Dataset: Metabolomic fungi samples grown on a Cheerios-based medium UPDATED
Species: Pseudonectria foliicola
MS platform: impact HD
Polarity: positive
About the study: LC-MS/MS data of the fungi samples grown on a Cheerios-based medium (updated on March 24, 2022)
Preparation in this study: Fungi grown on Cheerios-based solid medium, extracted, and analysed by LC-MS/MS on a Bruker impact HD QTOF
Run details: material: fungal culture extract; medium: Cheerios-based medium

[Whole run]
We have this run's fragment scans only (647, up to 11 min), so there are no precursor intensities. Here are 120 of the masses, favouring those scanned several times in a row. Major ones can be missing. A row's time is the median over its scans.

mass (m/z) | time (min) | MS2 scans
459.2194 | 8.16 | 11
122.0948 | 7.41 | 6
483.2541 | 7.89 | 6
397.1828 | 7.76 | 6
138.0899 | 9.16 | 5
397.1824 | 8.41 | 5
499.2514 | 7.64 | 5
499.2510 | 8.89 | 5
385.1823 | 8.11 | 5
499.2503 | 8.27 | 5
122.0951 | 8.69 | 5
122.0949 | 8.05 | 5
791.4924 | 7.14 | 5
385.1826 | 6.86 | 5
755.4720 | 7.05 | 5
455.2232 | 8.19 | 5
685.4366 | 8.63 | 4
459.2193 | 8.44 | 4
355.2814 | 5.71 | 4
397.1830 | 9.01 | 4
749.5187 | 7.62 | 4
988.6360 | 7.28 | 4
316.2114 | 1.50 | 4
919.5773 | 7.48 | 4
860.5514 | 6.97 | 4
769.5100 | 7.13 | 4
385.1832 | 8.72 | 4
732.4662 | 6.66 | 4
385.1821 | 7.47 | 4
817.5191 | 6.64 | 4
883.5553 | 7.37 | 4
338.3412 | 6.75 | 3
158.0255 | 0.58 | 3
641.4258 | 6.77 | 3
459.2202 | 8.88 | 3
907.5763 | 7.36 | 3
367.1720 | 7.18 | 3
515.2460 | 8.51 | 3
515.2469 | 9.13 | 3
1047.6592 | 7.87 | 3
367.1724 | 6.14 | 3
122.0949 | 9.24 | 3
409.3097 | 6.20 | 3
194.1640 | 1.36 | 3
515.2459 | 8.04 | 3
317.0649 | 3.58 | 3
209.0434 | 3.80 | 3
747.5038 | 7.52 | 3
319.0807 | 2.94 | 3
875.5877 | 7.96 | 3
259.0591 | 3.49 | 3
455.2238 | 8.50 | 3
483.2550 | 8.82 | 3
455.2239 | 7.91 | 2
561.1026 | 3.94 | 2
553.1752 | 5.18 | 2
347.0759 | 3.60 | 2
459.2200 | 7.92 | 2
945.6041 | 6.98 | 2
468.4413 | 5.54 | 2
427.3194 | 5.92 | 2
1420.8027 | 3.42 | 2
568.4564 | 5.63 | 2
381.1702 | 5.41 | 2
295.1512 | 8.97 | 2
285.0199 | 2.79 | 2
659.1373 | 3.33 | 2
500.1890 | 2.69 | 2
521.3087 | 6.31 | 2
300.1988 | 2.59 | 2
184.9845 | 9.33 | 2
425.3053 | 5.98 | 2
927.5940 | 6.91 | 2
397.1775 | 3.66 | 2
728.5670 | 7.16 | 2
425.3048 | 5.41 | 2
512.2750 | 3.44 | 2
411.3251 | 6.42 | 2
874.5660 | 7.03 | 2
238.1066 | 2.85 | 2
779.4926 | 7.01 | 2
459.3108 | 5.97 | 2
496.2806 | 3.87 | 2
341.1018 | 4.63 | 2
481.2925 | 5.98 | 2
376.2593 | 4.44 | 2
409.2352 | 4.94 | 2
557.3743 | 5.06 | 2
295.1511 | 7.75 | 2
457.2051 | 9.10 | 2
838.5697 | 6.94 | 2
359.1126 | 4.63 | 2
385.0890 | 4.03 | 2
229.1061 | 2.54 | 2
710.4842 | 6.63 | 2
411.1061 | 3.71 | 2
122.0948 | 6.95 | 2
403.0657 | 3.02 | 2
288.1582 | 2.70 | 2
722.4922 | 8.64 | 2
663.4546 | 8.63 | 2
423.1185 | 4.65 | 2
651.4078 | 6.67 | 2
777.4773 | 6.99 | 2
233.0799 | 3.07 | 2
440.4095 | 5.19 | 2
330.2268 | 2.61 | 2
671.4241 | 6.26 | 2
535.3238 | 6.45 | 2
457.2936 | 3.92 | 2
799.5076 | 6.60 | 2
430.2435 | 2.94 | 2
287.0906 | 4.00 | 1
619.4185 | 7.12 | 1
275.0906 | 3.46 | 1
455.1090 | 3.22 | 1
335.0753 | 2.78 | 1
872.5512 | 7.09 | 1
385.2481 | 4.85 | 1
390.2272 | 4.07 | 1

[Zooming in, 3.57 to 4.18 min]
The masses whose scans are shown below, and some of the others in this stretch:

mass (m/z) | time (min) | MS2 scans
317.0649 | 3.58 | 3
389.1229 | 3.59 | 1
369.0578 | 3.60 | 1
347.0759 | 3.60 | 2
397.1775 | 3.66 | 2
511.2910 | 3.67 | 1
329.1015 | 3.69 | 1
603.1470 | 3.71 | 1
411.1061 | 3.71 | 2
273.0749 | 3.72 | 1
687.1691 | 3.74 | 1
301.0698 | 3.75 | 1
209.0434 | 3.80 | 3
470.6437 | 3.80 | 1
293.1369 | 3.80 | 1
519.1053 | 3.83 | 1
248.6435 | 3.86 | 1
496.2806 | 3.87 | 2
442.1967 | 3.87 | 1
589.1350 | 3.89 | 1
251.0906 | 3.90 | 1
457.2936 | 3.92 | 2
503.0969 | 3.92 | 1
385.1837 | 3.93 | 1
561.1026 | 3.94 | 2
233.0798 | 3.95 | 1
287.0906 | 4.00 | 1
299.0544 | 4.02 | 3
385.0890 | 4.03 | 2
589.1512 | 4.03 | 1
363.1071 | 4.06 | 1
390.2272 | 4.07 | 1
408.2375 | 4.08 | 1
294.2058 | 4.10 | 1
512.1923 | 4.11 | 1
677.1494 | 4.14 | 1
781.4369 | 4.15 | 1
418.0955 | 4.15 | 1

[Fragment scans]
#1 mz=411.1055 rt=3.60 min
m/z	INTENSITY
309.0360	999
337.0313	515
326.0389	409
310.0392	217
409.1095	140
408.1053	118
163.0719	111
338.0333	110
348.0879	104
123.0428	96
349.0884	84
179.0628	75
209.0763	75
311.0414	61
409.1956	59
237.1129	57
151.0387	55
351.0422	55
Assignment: C20H20NaO8+; most likely C20H20O8 as [M+Na]+. No structure assigned. Another ion of the same compound would help confirm this.
Peak formulas, by exact mass: 337.0313 = C16H10NaO7+ (loss of C4H10O); 209.0763 = C9H14NaO4+; 163.0719 = C8H12NaO2+; 151.0387 = C8H7O3+

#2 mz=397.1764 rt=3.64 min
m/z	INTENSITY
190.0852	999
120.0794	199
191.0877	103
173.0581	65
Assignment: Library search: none. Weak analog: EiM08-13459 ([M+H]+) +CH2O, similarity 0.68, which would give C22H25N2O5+. Formula: undetermined. Low-mass fragments fit 120.0794 C8H10N+.

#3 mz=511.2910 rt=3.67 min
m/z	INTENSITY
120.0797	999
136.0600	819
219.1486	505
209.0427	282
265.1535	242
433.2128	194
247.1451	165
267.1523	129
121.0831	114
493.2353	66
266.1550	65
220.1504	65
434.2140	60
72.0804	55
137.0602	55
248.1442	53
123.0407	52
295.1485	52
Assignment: C28H39N4O5+; most likely C28H38N4O5 as [M+H]+. No structure assigned.
Peak formulas, by exact mass: 265.1535 = C14H21N2O3+; 247.1451 = C19H19+; 219.1486 = C13H19N2O+; 136.0600 = C4H10NO4+; 120.0797 = C8H10N+; 72.0804 = C4H10N+
Candidates for C28H38N4O5 [M+H]+, with the chance of each: Bilaid A, CC(C)C(NC(=O)C(N)Cc1ccccc1)C(=O)NC(C(=O)NC(Cc1ccccc1)C(=O)O)C(C)C: 0.21; CC(C)C(N)C(=O)NC(Cc1ccccc1)C(=O)NC(Cc1ccccc1)C(=O)NC(C(=O)O)C(C)C (in silico): 0.04; none of these: 0.75

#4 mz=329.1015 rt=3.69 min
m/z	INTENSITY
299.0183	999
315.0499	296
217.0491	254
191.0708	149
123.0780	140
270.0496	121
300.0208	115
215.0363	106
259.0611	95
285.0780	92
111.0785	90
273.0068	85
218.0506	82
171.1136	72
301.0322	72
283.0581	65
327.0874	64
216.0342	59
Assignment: Best ion formula, uncertain: C18H17O6+. This scan alone may not settle the call. Some main peaks are unassigned, so the spectrum may be mixed.

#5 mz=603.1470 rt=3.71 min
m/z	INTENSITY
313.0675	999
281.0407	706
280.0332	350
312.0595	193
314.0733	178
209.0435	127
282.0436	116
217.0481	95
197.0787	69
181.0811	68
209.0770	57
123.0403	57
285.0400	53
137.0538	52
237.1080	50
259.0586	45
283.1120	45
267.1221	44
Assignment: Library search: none. Tentative formulas, best first: C30H28NaO12+, score 0.10.

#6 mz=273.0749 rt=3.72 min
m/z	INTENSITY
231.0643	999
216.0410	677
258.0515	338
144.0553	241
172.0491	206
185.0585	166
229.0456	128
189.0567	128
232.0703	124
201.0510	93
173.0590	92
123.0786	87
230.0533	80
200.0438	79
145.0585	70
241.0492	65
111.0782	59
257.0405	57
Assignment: C15H13O5+; most likely C15H12O5 as [M+H]+. No structure assigned.
Peak formulas, by exact mass: 258.0515 = C14H10O5+•; 241.0492 = C14H9O4+ (loss of CH4O); 231.0643 = C13H11O4+ (loss of C2H2O); 216.0410 = C12H8O4+•; 185.0585 = C12H9O2+ (loss of C3H4O3); 173.0590 = C11H9O2+; 144.0553 = C10H8O+•

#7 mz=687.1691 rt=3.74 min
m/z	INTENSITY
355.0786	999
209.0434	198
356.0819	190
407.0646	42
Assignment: Ion formula C34H32NaO14+; adduct and structure open. Likely class: Benzene and substituted derivatives.
Peak formulas, by exact mass: 209.0434 = C10H9O5+

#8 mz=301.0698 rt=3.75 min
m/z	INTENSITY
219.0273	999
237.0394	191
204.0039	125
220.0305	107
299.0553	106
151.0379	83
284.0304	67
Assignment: Ion formula C16H13O6+; adduct and structure open.
Peak formulas, by exact mass: 219.0273 = C11H7O5+ (loss of C5H6O); 151.0379 = C8H7O3+

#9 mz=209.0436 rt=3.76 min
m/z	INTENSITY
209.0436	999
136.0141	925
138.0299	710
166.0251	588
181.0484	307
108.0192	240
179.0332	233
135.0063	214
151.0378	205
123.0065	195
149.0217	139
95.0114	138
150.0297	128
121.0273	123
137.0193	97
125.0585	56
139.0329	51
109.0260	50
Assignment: Ion formula C10H9O5+; adduct and structure open.
Peak formulas, by exact mass: 209.0436 = precursor; 181.0484 = C9H9O4+ (loss of CO); 179.0332 = C9H7O4+ (loss of CH2O); 166.0251 = C8H6O4+•; 151.0378 = C8H7O3+ (loss of C2H2O2); 150.0297 = C8H6O3+•; 149.0217 = C8H5O3+ (loss of C2H4O2); 138.0299 = C7H6O3+•; 136.0141 = C7H4O3+•; 125.0585 = C7H9O2+ (loss of C3O3); 121.0273 = C7H5O2+ (loss of C3H4O3); 108.0192 = C6H4O2+•; 95.0114 = C5H3O2+

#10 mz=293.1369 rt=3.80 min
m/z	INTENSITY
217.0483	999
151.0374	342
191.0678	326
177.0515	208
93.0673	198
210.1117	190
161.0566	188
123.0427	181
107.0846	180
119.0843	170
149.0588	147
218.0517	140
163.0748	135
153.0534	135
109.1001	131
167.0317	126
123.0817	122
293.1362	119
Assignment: Best ion formula, uncertain: C16H21O5+.

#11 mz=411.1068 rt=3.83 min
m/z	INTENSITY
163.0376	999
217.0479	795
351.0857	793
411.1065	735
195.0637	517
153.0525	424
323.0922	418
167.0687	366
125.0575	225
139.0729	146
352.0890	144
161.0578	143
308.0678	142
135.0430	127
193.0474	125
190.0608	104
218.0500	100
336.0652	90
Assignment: Ion formula C22H19O8+; adduct and structure open.
Peak formulas, by exact mass: 411.1065 = precursor; 351.0857 = C20H15O6+ (loss of C2H4O2); 217.0479 = C12H9O4+; 195.0637 = C10H11O4+; 193.0474 = C10H9O4+; 190.0608 = C11H10O3+•; 167.0687 = C9H11O3+; 163.0376 = C9H7O3+; 161.0578 = C10H9O2+; 153.0525 = C8H9O3+; 135.0430 = C8H7O2+

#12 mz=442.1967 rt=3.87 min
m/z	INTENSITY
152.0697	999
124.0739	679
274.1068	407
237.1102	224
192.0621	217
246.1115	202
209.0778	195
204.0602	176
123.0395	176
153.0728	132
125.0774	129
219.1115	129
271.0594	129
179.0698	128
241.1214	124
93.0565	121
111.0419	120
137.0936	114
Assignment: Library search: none. Tentative formulas, best first: C23H28N3O6+, score 0.55. The first would be C23H27N3O6 as [M+H]+. If C23H28N3O6+: peaks explained: 274.1068 C15H16NO4+, 271.0594 C15H11O5+, 246.1115 C14H16NO3+, 241.1214 C16H17O2+, 237.1102 C13H17O4+, 219.1115 C12H15N2O2+, 204.0602 C6H10N3O5+, 179.0698 C10H11O3+, 152.0697 C8H10NO2+, 124.0739 C7H10NO+.

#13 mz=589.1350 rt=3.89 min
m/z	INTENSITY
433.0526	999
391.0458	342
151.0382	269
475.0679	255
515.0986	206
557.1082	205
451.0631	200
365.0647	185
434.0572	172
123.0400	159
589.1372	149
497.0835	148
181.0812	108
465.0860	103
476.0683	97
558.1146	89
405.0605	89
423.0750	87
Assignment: Best ion formula, uncertain: C31H25O12+. This scan alone may not settle the call.
Peak formulas, by exact mass: 497.0835 = C28H17O9+ (loss of C3H8O3); 451.0631 = C23H15O10+; 433.0526 = C23H13O9+; 365.0647 = C20H13O7+; 151.0382 = C8H7O3+

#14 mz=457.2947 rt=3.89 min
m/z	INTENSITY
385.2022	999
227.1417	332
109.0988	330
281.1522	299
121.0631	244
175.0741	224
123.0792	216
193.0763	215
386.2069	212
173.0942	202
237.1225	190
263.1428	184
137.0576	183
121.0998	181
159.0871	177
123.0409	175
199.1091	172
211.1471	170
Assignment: Best ion formula, uncertain: C28H41O5+.

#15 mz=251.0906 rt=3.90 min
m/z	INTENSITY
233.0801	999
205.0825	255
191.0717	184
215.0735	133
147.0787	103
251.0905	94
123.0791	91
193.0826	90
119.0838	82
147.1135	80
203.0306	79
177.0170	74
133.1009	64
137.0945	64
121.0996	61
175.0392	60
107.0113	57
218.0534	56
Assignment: Best ion formula, uncertain: C13H15O5+. Another ion of the same compound would help confirm this.
Peak formulas, by exact mass: 251.0905 = precursor; 233.0801 = C13H13O4+ (loss of H2O); 177.0170 = C9H5O4+ (loss of C4H10O); 147.0787 = C10H11O+; 137.0945 = C9H13O+; 133.1009 = C10H13+; 123.0791 = C8H11O+; 121.0996 = C9H13+; 119.0838 = C9H11+

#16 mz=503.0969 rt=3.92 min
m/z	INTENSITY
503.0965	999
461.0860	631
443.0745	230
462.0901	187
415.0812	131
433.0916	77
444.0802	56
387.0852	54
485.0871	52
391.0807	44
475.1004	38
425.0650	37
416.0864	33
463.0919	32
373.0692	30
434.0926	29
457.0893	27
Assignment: Best ion formula, uncertain: C27H19O10+.
Peak formulas, by exact mass: 503.0965 = precursor; 475.1004 = C26H19O9+ (loss of CO); 461.0860 = C25H17O9+ (loss of C2H2O); 457.0893 = C26H17O8+ (loss of CH2O2); 443.0745 = C25H15O8+ (loss of C2H4O2); 433.0916 = C24H17O8+ (loss of C3H2O2); 425.0650 = C25H13O7+ (loss of C2H6O3); 391.0807 = C22H15O7+; 387.0852 = C23H15O6+; 373.0692 = C22H13O6+
Candidates, with the chance of each: Cc1cc(=O)c2c(O)c3c(O)cc(O)c(-c4c(O)cc(O)c5c(O)c6c(cc45)OCCC6=O)c3cc2o1 as [M+H]+ (in silico): 0.11; 2',7'-bis-(2-carboxyethyl)-6-carboxyfluorescein, O=C(O)CCc1cc2c(-c3cc(C(=O)O)ccc3C(=O)O)c3cc(CCC(=O)O)c(=O)cc-3oc2cc1O as [M+H-H2O]+: 0.04; none of these: 0.85

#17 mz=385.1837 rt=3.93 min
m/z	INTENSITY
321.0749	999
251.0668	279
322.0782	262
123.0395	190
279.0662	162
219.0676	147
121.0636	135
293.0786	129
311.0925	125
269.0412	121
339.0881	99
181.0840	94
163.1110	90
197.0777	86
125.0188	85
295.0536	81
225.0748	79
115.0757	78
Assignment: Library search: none. Formula: undetermined. Low-mass fragments fit 163.1110 C11H15O+.

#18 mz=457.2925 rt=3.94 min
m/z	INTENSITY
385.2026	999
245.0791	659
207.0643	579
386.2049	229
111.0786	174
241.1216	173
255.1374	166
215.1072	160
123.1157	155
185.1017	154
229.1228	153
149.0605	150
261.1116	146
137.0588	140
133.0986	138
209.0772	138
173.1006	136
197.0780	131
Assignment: Best ion formula, uncertain: C28H41O5+. This scan alone may not settle the call.

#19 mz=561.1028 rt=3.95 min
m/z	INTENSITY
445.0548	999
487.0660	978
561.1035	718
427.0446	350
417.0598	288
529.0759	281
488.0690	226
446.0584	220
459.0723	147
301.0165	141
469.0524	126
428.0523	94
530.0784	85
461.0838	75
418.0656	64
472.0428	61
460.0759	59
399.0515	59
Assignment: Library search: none. Tentative formulas, best first: C24H26NaO12S+, score 0.10. Losses from the precursor: CH4O to 529.0759.

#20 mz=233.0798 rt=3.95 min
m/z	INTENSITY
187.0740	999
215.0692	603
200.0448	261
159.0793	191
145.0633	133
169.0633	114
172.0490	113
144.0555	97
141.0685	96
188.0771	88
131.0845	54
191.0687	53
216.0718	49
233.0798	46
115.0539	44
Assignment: Level 3: related to the [M+H]+ ion of (R)Semivioxanthin, COc1cc(O)c2c(O)c3c(cc2c1)CC(C)OC3=O, with -C2H2O (-42.0106 Da). That gives C13H12O4 ([M+H]+). The scaffold is a hypothesis.
Peak formulas, by exact mass: 233.0798 = precursor; 215.0692 = C13H11O3+ (loss of H2O); 200.0448 = C12H8O3+•; 187.0740 = C12H11O2+ (loss of CH2O2); 169.0633 = C12H9O+ (loss of CH2O2 + H2O); 159.0793 = C11H11O+ (loss of C2H2O3); 141.0685 = C11H9+ (loss of C2H4O4)

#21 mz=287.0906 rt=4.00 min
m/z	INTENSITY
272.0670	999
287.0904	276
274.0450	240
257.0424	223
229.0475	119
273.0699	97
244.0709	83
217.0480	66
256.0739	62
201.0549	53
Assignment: C16H15O5+; most likely C16H14O5 as [M+H]+. No structure assigned.
Peak formulas, by exact mass: 287.0904 = precursor; 272.0670 = C15H12O5+•; 257.0424 = C14H9O5+ (loss of C2H6); 229.0475 = C13H9O4+ (loss of C3H6O); 217.0480 = C12H9O4+ (loss of C4H6O)

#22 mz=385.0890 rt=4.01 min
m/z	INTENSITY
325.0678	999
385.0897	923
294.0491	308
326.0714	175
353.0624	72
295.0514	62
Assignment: Putatively methyl asterrate (C18H18O8, [M+Na]+): COC(=O)c1cc(O)cc(OC)c1Oc1cc(C)cc(O)c1C(=O)OC.
Peak formulas, by exact mass: 385.0897 = precursor; 353.0624 = C17H14NaO7+ (loss of CH4O)

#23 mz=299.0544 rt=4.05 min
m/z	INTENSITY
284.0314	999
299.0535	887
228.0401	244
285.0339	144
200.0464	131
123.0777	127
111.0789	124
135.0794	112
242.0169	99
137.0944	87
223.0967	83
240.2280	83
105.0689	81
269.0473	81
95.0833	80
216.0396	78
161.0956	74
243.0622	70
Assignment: Best ion formula, uncertain: C16H11O6+. This scan alone may not settle the call.

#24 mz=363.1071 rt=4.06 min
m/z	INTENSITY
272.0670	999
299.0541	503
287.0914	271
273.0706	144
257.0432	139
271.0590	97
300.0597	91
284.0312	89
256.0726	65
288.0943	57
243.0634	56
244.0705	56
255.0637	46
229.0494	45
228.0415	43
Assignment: Appears at about the same time as scan 22, and together they fit one molecule, C18H18O8, as [M+Na]+ there and [M+H]+ here. [M+H]+, C18H18O8, COC(=O)c1cc(O)cc(OC)c1Oc1cc(C)cc(O)c1C(=O)OC, methyl asterrate [level 2].
Peak formulas, by exact mass: 299.0541 = C16H11O6+; 272.0670 = C15H12O5+•; 271.0590 = C15H11O5+ (loss of C3H8O3); 257.0432 = C14H9O5+; 255.0637 = C15H11O4+; 243.0634 = C14H11O4+; 229.0494 = C13H9O4+

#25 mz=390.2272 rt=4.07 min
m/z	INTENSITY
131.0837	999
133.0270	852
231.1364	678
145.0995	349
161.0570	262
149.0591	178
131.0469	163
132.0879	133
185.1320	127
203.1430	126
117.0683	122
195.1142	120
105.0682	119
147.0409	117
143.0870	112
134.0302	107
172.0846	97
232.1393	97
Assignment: Ion formula C22H32NO5+; adduct and structure open. Likely class: Naphthofurans.
Peak formulas, by exact mass: 231.1364 = C15H19O2+; 195.1142 = C15H15+; 185.1320 = C14H17+; 149.0591 = C9H9O2+; 145.0995 = C11H13+; 133.0270 = C8H5O2+; 131.0837 = C10H11+; 117.0683 = C9H9+; 105.0682 = C8H9+

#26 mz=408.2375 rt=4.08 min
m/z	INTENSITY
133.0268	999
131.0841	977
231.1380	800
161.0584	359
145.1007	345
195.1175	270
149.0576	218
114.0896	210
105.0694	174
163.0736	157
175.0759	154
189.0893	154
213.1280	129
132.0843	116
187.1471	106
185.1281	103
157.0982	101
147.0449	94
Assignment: [M+H]+ of C22H33NO6; a weak lead is Berkedrimane B, CC(=O)NC(C(=O)OC1CCC(C)(C)C2CC=C3C(=O)OCC3(O)C12C)C(C)C or something close to it.
Peak formulas, by exact mass: 189.0893 = C12H13O2+; 187.1471 = C14H19+; 163.0736 = C10H11O2+; 161.0584 = C10H9O2+; 149.0576 = C9H9O2+; 145.1007 = C11H13+; 133.0268 = C8H5O2+; 131.0841 = C10H11+; 114.0896 = C6H12NO+; 105.0694 = C8H9+
Candidates for C22H33NO6 [M+H]+, with the chance of each: Berkedrimane B, CC(=O)NC(C(=O)OC1CCC(C)(C)C2CC=C3C(=O)OCC3(O)C12C)C(C)C: 0.45; Minioluteumide D, CC(=O)NC(C(=O)OC1CCC(C)(C)C2CC(O)C3=C(COC3=O)C12C)C(C)C: 0.10; Minioluteumide E, CC(=O)NC(C(=O)OC1CC2C(C)(C)CCC(O)C2(C)C2=C1C(=O)OC2)C(C)C: 0.06; none of these: 0.39

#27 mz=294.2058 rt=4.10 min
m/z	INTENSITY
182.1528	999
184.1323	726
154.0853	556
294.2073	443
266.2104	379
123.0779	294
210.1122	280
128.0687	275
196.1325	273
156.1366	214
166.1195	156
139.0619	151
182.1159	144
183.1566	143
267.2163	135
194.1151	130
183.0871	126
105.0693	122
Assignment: Ion formula C17H28NO3+; adduct and structure open.
Peak formulas, by exact mass: 294.2073 = precursor; 266.2104 = C16H28NO2+ (loss of CO); 210.1122 = C11H16NO3+ (loss of C6H12); 196.1325 = C11H18NO2+ (loss of C6H10O); 194.1151 = C11H16NO2+; 184.1323 = C10H18NO2+; 183.0871 = C9H13NO3+•; 182.1528 = C11H20NO+; 182.1159 = C10H16NO2+; 156.1366 = C9H18NO+; 154.0853 = C8H12NO2+; 139.0619 = C7H9NO2+•; 128.0687 = C6H10NO2+; 105.0693 = C8H9+

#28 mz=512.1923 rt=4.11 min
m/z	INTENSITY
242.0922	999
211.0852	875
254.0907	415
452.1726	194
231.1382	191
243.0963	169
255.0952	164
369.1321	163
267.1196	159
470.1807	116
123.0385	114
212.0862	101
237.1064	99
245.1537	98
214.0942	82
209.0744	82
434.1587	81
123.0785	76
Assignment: C28H26N5O5+; most likely C28H25N5O5 as [M+H]+. No structure assigned. Likely class: Diazanaphthalenes.
Peak formulas, by exact mass: 470.1807 = C26H24N5O4+ (loss of C2H2O); 434.1587 = C26H20N5O2+ (loss of C2H6O3); 369.1321 = C22H17N4O2+; 267.1196 = C14H19O5+; 254.0907 = C14H12N3O2+; 211.0852 = C13H11N2O+
Candidates, with the chance of each: CC(=O)OC1(CC2C(=O)N(C)C(C)(O)c3nc4ccccc4c(=O)n32)c2ccccc2N2C(=O)C3(CC3)NC21 as [M+H-H2O]+ (in silico): 0.07; Fumiquinazoline P, C=C1c2nc3ccccc3c(=O)n2C(CC2(O)c3ccccc3N3C(=O)C4(CC4)N(C(C)=O)C32)C(=O)N1C as [M+H]+: 0.05; Fumiquinazoline N, CC(=O)N1C2N(C(=O)C13CC3)c1ccccc1C2(O)CC1C(=O)N(C)C(C)(O)c2nc3ccccc3c(=O)n21 as [M+H-H2O]+: 0.04; none of these: 0.84

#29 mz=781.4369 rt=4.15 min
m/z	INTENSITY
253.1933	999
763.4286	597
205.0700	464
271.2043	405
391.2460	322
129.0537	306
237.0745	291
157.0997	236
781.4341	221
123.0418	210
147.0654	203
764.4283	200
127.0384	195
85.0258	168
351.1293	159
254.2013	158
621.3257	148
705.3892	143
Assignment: C41H65O14+; most likely C41H64O14 as [M+H]+. No structure assigned. Likely class: Steroids and steroid derivatives.
Peak formulas, by exact mass: 781.4341 = precursor; 764.4283 = C41H64O13+•; 621.3257 = C33H49O11+; 391.2460 = C23H35O5+; 271.2043 = C19H27O+; 254.2013 = C19H26+•; 253.1933 = C19H25+; 237.0745 = C12H13O5+; 205.0700 = C8H13O6+; 157.0997 = C12H13+; 129.0537 = C6H9O3+; 127.0384 = C6H7O3+

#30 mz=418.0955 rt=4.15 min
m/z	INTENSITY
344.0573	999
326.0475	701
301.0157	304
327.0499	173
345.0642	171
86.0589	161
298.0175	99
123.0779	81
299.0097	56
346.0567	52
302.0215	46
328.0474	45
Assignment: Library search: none. Tentative formulas, best first: C14H21NNaO12+, score 0.09. Low-mass fragments fit 86.0589 C4H8NO+.

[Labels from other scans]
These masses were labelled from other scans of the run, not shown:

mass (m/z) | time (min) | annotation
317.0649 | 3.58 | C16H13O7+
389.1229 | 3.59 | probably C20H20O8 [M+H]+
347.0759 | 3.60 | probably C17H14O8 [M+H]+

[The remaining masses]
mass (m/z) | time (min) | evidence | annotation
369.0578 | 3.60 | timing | probably [M+Na]+ of the molecule that gives 347.0759 (C17H14O8)
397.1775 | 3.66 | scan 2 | unknown
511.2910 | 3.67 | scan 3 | probably C28H38N4O5 [M+H]+
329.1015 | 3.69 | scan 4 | tentatively C18H17O6+ (the spectrum may be mixed)
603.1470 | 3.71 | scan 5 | unknown
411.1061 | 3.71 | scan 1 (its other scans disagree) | probably C20H20O8 [M+Na]+
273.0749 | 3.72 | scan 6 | probably C15H12O5 [M+H]+
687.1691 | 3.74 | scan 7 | C34H32NaO14+
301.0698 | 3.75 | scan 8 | C16H13O6+
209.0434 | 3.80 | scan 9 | C10H9O5+
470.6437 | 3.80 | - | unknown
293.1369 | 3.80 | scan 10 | tentatively C16H21O5+
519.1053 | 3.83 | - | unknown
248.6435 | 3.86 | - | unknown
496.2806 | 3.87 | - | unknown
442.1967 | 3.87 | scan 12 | unknown
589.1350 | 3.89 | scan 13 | tentatively C31H25O12+
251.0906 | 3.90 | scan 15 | tentatively C13H15O5+
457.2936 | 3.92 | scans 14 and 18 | tentatively C28H41O5+
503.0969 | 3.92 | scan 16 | tentatively C27H19O10+
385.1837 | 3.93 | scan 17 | unknown
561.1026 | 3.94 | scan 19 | unknown
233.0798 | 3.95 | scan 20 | probably C13H12O4 [M+H]+
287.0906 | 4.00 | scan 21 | probably C16H14O5 [M+H]+
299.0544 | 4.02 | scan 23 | tentatively C16H11O6+
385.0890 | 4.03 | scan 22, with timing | probably [M+Na]+ of the molecule that gives 363.1071 (putatively methyl asterrate)
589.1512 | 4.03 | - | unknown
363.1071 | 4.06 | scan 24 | putatively methyl asterrate, C18H18O8 [M+H]+
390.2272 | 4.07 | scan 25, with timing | probably [M+H-H2O]+ of the molecule that gives 408.2375 (tentatively Berkedrimane B or an isomer)
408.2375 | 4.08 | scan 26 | tentatively Berkedrimane B or an isomer, C22H33NO6 [M+H]+
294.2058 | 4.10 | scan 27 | C17H28NO3+
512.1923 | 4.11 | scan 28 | probably C28H25N5O5 [M+H]+
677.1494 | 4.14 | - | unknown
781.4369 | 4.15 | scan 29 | probably C41H64O14 [M+H]+
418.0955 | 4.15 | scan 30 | unknown

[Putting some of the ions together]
- At 3.60 min, 2 masses probably come from one molecule, C17H14O8: 347.0759 [M+H]+ and 369.0578 [M+Na]+.
- At 4.06 min, 2 masses probably come from one molecule, putatively methyl asterrate (C18H18O8): 363.1071 [M+H]+ and 385.0890 [M+Na]+.
- At 4.08 min, 2 masses probably come from one molecule, tentatively Berkedrimane B or an isomer (C22H33NO6): 408.2375 [M+H]+ and 390.2272 [M+H-H2O]+.